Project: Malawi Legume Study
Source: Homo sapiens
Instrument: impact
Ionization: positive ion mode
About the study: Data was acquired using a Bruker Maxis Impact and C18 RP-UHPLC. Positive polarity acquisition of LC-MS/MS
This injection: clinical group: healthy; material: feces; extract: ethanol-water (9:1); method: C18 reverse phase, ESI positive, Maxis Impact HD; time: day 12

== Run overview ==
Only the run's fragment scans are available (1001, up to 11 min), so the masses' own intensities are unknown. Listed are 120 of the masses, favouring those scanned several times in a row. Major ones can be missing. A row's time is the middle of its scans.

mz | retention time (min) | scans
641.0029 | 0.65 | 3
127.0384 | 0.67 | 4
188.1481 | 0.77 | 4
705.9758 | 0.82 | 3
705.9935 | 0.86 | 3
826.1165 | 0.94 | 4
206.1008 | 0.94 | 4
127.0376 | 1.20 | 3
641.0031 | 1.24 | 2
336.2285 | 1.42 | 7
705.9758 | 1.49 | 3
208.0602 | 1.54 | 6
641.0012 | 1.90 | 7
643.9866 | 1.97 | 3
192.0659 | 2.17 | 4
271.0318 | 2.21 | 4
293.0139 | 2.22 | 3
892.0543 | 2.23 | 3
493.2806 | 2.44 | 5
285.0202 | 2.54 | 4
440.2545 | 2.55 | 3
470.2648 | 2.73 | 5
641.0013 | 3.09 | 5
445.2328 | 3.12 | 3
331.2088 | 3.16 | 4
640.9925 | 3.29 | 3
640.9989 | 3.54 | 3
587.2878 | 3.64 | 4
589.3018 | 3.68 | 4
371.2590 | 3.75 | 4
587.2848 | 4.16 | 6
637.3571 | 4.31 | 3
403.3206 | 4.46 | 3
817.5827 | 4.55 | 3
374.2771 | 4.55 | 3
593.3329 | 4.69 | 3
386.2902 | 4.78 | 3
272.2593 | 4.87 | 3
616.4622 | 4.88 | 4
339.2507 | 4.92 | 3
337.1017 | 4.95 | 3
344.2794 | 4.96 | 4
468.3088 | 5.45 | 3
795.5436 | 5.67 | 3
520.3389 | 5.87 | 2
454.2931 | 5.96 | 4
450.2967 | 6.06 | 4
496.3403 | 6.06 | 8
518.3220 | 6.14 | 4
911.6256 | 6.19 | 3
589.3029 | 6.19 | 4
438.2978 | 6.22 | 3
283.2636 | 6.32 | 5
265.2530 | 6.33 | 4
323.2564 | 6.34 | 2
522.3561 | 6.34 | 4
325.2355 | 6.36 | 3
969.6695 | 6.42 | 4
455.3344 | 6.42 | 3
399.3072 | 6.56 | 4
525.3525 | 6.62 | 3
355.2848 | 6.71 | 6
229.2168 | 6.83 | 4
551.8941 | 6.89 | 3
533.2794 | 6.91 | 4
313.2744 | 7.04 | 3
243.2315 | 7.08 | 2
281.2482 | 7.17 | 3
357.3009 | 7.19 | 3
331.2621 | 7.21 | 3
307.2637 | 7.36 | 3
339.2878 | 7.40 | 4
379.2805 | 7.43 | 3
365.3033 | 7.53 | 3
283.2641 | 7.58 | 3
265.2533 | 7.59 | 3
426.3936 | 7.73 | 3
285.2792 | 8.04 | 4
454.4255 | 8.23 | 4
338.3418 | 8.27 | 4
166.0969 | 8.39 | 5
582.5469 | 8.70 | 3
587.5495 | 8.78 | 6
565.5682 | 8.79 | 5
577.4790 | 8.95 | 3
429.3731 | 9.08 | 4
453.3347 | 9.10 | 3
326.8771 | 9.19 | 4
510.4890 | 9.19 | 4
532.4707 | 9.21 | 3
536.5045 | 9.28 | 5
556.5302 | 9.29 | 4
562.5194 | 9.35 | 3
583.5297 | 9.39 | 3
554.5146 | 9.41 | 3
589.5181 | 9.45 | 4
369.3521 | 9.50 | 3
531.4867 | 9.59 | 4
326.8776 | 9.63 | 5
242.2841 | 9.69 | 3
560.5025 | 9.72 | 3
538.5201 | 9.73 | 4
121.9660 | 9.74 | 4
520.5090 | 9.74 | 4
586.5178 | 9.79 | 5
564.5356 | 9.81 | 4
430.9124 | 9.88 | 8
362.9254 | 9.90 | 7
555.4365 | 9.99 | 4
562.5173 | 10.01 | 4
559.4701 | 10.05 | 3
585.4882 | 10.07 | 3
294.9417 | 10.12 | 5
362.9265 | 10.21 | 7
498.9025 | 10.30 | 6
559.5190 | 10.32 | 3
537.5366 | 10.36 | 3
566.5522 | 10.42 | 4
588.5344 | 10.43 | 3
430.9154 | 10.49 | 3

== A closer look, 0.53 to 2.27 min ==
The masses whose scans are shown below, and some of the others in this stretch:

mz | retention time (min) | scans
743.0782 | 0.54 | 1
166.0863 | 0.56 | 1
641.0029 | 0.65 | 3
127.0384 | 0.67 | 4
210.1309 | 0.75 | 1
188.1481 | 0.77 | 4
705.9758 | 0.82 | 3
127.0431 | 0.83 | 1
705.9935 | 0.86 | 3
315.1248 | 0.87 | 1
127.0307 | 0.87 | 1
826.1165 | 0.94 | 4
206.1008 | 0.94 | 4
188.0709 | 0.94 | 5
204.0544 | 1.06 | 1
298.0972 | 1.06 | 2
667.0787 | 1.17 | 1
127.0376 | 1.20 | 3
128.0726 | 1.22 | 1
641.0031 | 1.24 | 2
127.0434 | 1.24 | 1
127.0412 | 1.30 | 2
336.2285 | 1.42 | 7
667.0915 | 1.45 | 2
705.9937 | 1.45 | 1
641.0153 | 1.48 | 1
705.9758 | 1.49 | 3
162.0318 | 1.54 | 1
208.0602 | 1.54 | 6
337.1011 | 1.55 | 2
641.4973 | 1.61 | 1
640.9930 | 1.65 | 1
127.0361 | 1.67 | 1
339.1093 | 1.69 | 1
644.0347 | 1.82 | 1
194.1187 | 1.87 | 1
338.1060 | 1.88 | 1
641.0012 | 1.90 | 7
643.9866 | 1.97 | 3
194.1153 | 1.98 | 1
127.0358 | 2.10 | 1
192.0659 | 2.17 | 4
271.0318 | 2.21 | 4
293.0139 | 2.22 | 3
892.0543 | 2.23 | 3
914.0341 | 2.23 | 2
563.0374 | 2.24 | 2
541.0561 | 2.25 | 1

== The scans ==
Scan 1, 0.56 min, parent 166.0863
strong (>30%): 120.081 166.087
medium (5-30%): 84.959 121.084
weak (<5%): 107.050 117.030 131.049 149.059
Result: Mass differences fit CH2O2 to 120.081. Likely Phenylalanine, NC(Cc1ccccc1)C(=O)O (C9H11NO2, [M+H]+). A better scan would help confirm this. (p = 0.85).
Possible structures for C9H11NO2 [M+H]+ (probability): Phenylalanine, NC(Cc1ccccc1)C(=O)O, p=85%; not listed, p=15%

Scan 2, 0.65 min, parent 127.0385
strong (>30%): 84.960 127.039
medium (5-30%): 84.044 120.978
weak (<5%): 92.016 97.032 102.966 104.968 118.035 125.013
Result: Ion formula probably C6H7O3+. A better scan would help confirm this.

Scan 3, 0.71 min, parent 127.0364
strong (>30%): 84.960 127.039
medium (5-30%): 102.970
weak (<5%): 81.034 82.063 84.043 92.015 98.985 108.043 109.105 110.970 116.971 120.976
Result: Reads as inorganic or metal-containing ion. (p = 0.80)

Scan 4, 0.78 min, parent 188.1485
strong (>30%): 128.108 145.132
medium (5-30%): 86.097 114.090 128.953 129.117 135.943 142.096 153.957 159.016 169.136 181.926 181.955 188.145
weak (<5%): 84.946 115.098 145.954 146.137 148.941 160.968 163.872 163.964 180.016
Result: Low-mass fragments fit 86.097 C5H12N+.

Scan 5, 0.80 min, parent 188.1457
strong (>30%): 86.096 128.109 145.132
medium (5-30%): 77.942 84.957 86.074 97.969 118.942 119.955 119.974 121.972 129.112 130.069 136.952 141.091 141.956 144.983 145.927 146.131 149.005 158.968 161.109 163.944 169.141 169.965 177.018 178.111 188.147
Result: Low-mass fragments fit 86.096 C5H12N+.

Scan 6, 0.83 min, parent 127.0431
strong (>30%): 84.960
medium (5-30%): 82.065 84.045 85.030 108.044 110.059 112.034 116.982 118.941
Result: Reads as inorganic or metal-containing ion. A better scan would help confirm this. (p = 0.78)

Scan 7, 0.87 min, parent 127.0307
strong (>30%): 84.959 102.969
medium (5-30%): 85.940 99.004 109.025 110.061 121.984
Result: Reads as inorganic or metal-containing ion. (p = 0.80)

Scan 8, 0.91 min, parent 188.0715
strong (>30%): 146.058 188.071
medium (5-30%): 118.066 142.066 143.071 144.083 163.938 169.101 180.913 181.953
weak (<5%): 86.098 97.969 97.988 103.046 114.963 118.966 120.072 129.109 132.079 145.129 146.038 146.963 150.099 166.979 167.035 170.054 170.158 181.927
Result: Mass differences fit CO2 to 144.083, CH2O2 to 142.066. Composition C11H10NO2+; not identified further. A better scan would help confirm this.

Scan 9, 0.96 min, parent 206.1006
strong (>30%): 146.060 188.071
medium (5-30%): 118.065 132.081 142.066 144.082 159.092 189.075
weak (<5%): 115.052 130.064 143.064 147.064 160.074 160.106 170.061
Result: Low-mass fragments fit 132.081 C9H10N+, 118.065 C8H8N+.

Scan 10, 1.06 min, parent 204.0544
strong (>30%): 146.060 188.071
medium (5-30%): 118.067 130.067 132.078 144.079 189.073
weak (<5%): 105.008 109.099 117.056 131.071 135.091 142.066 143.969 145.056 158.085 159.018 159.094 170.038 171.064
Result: Probably not a sample metabolite as such: calcium adduct ion, CaC6H14NO4+. (p = 0.66)

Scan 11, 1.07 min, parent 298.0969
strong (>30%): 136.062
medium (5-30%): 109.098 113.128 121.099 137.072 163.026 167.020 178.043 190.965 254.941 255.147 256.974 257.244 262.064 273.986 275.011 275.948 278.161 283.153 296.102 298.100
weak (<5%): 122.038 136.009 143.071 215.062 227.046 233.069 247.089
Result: Ion C11H16N5O3S+, likely [M+H]+ of C11H15N5O3S; structure open. (p = 0.76).
Possible structures for C11H15N5O3S [M+H]+ (probability): 5'-methylthioadenosine, CSCC1OC(n2cnc3c(N)ncnc32)C(O)C1O, p=11%; CSC1C(O)C(CO)OC1n1cnc2c(N)ncnc21, p=8%; not listed, p=81%

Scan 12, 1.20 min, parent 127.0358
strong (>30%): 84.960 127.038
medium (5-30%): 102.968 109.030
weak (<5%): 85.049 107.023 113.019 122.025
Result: Reads as inorganic or metal-containing ion. A better scan would help confirm this. (p = 0.78)

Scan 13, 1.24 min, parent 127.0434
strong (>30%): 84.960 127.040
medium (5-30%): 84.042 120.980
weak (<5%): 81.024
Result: Reads as inorganic or metal-containing ion. (p = 0.80)

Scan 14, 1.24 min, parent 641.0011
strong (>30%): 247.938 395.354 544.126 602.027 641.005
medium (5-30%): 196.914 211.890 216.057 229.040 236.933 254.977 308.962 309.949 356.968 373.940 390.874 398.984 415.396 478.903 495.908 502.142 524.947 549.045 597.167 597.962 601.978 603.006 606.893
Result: Reads as inorganic or metal-containing ion. (p = 0.65)

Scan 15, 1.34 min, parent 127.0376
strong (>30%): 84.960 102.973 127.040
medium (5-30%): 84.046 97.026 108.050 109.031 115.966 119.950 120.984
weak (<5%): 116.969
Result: Reads as inorganic or metal-containing ion. (p = 0.80)

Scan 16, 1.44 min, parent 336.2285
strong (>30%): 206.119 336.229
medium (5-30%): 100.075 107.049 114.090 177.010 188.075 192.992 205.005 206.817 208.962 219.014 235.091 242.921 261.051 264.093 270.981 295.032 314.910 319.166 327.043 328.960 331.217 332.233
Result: Composition C18H30N3O3+; not identified further. A better scan would help confirm this.

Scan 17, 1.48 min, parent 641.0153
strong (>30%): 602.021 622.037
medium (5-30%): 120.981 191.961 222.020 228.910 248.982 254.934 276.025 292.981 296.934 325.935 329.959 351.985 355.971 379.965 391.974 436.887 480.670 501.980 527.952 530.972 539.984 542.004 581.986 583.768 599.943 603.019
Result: Reads as inorganic or metal-containing ion. (p = 0.65)

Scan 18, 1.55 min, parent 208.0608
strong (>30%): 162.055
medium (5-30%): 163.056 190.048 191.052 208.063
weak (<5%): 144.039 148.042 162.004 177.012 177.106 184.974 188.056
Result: Mass differences fit CH2O2 to 162.055. Ion C10H10NO4+, likely [M+H]+ of C10H9NO4; structure open. A better scan would help confirm this. (p = 0.92).
Possible structures for C10H9NO4 [M+H]+ (probability): 2-(6-hydroxy-2-oxo-1,3-dihydroindol-3-yl)acetic acid, O=C(O)CC1C(=O)Nc2cc(O)ccc21, p=15%; 2-(5-hydroxy-2-oxo-1,3-dihydroindol-3-yl)acetic acid, O=C(O)CC1C(=O)Nc2ccc(O)cc21 (in silico), p=6%; not listed, p=79%

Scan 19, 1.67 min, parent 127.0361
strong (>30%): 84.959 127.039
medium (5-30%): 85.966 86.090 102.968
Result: Reads as inorganic or metal-containing ion. A better scan would help confirm this. (p = 0.72)

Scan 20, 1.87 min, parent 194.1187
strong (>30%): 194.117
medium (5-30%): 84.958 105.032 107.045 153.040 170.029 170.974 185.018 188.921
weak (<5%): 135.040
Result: Ion formula probably C11H16NO2+. A better scan would help confirm this.

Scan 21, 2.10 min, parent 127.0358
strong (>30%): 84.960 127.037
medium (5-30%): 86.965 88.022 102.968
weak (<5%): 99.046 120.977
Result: Reads as inorganic or metal-containing ion. A better scan would help confirm this. (p = 0.77)

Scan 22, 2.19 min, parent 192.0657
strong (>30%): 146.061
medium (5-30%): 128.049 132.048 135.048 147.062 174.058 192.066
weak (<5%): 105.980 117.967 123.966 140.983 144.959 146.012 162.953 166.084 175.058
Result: Mass differences fit CH2O2 to 146.061. Tentatively (2-oxo-2,3-dihydro-1H-indol-3-yl)acetic acid, O=C(O)CC1C(O)=Nc2ccccc21 (C10H9NO3, [M+H]+). A better scan would help confirm this. (p = 0.57).
Possible structures for C10H9NO3 [M+H]+ (probability): (2-oxo-2,3-dihydro-1H-indol-3-yl)acetic acid, O=C(O)CC1C(O)=Nc2ccccc21, p=57%; 5-hydroxyindole-3-acetic acid, O=C(O)Cc1c[nH]c2ccc(O)cc12, p=4%; not listed, p=39%

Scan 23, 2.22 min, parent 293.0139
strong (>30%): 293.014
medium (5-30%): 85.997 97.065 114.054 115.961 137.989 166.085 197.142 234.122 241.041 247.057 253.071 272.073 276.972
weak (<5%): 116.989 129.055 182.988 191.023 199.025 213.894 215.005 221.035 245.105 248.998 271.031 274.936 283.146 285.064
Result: Ion formula probably C9H10N4NaO2S2+. A better scan would help confirm this.

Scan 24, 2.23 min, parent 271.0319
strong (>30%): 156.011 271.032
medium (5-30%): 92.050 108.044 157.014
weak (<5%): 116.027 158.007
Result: C9H10N4O2S2, seen as [M+H]+. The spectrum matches sulfamethizole, Cc1nnc(NS(=O)(=O)c2ccc(N)cc2)s1 (MSI level 2).

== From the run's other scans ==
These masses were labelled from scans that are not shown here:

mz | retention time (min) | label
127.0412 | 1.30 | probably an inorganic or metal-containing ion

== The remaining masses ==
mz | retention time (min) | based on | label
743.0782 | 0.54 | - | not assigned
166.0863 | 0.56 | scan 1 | likely Phenylalanine, C9H11NO2 [M+H]+
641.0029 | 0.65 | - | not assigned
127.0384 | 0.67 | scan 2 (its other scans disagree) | tentatively C6H7O3+
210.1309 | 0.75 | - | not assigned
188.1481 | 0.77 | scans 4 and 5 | not assigned
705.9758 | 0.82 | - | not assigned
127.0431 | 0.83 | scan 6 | probably an inorganic or metal-containing ion
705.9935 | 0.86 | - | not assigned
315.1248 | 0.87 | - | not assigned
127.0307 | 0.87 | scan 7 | probably an inorganic or metal-containing ion
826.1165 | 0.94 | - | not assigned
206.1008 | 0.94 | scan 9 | not assigned
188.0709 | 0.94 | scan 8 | probably C11H10NO2+
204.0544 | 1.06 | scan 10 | probably a calcium adduct ion
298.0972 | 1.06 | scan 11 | probably C11H15N5O3S [M+H]+
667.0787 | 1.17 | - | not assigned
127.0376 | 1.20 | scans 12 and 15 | probably an inorganic or metal-containing ion
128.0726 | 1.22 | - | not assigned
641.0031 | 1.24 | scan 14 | probably an inorganic or metal-containing ion
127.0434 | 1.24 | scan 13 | probably an inorganic or metal-containing ion
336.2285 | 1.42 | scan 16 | probably C18H30N3O3+
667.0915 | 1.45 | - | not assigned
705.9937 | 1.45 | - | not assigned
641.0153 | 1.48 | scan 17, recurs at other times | probably an inorganic or metal-containing ion (perhaps background, or a peak's tail)
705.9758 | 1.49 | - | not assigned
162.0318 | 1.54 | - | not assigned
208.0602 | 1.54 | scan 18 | probably C10H9NO4 [M+H]+
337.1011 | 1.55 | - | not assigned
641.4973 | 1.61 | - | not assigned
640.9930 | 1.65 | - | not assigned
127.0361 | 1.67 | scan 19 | probably an inorganic or metal-containing ion
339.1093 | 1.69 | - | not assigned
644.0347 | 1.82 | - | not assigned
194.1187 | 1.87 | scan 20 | tentatively C11H16NO2+
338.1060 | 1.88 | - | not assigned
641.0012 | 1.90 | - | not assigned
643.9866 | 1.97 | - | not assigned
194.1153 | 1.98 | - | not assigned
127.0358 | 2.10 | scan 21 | probably an inorganic or metal-containing ion
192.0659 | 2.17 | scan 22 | tentatively (2-oxo-2,3-dihydro-1H-indol-3-yl)acetic acid, C10H9NO3 [M+H]+
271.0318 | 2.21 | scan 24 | putatively sulfamethizole, C9H10N4O2S2 [M+H]+, often an added standard
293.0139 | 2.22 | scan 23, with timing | probably [M+Na]+ of the molecule that gives 271.0318 (putatively sulfamethizole), often an added standard
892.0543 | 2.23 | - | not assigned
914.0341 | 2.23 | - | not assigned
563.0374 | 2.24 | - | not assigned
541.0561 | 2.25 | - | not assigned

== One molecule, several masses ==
- At 2.21 min, 2 masses probably come from one molecule, putatively sulfamethizole (C9H10N4O2S2), often an added standard: 271.0318 [M+H]+ and 293.0139 [M+Na]+.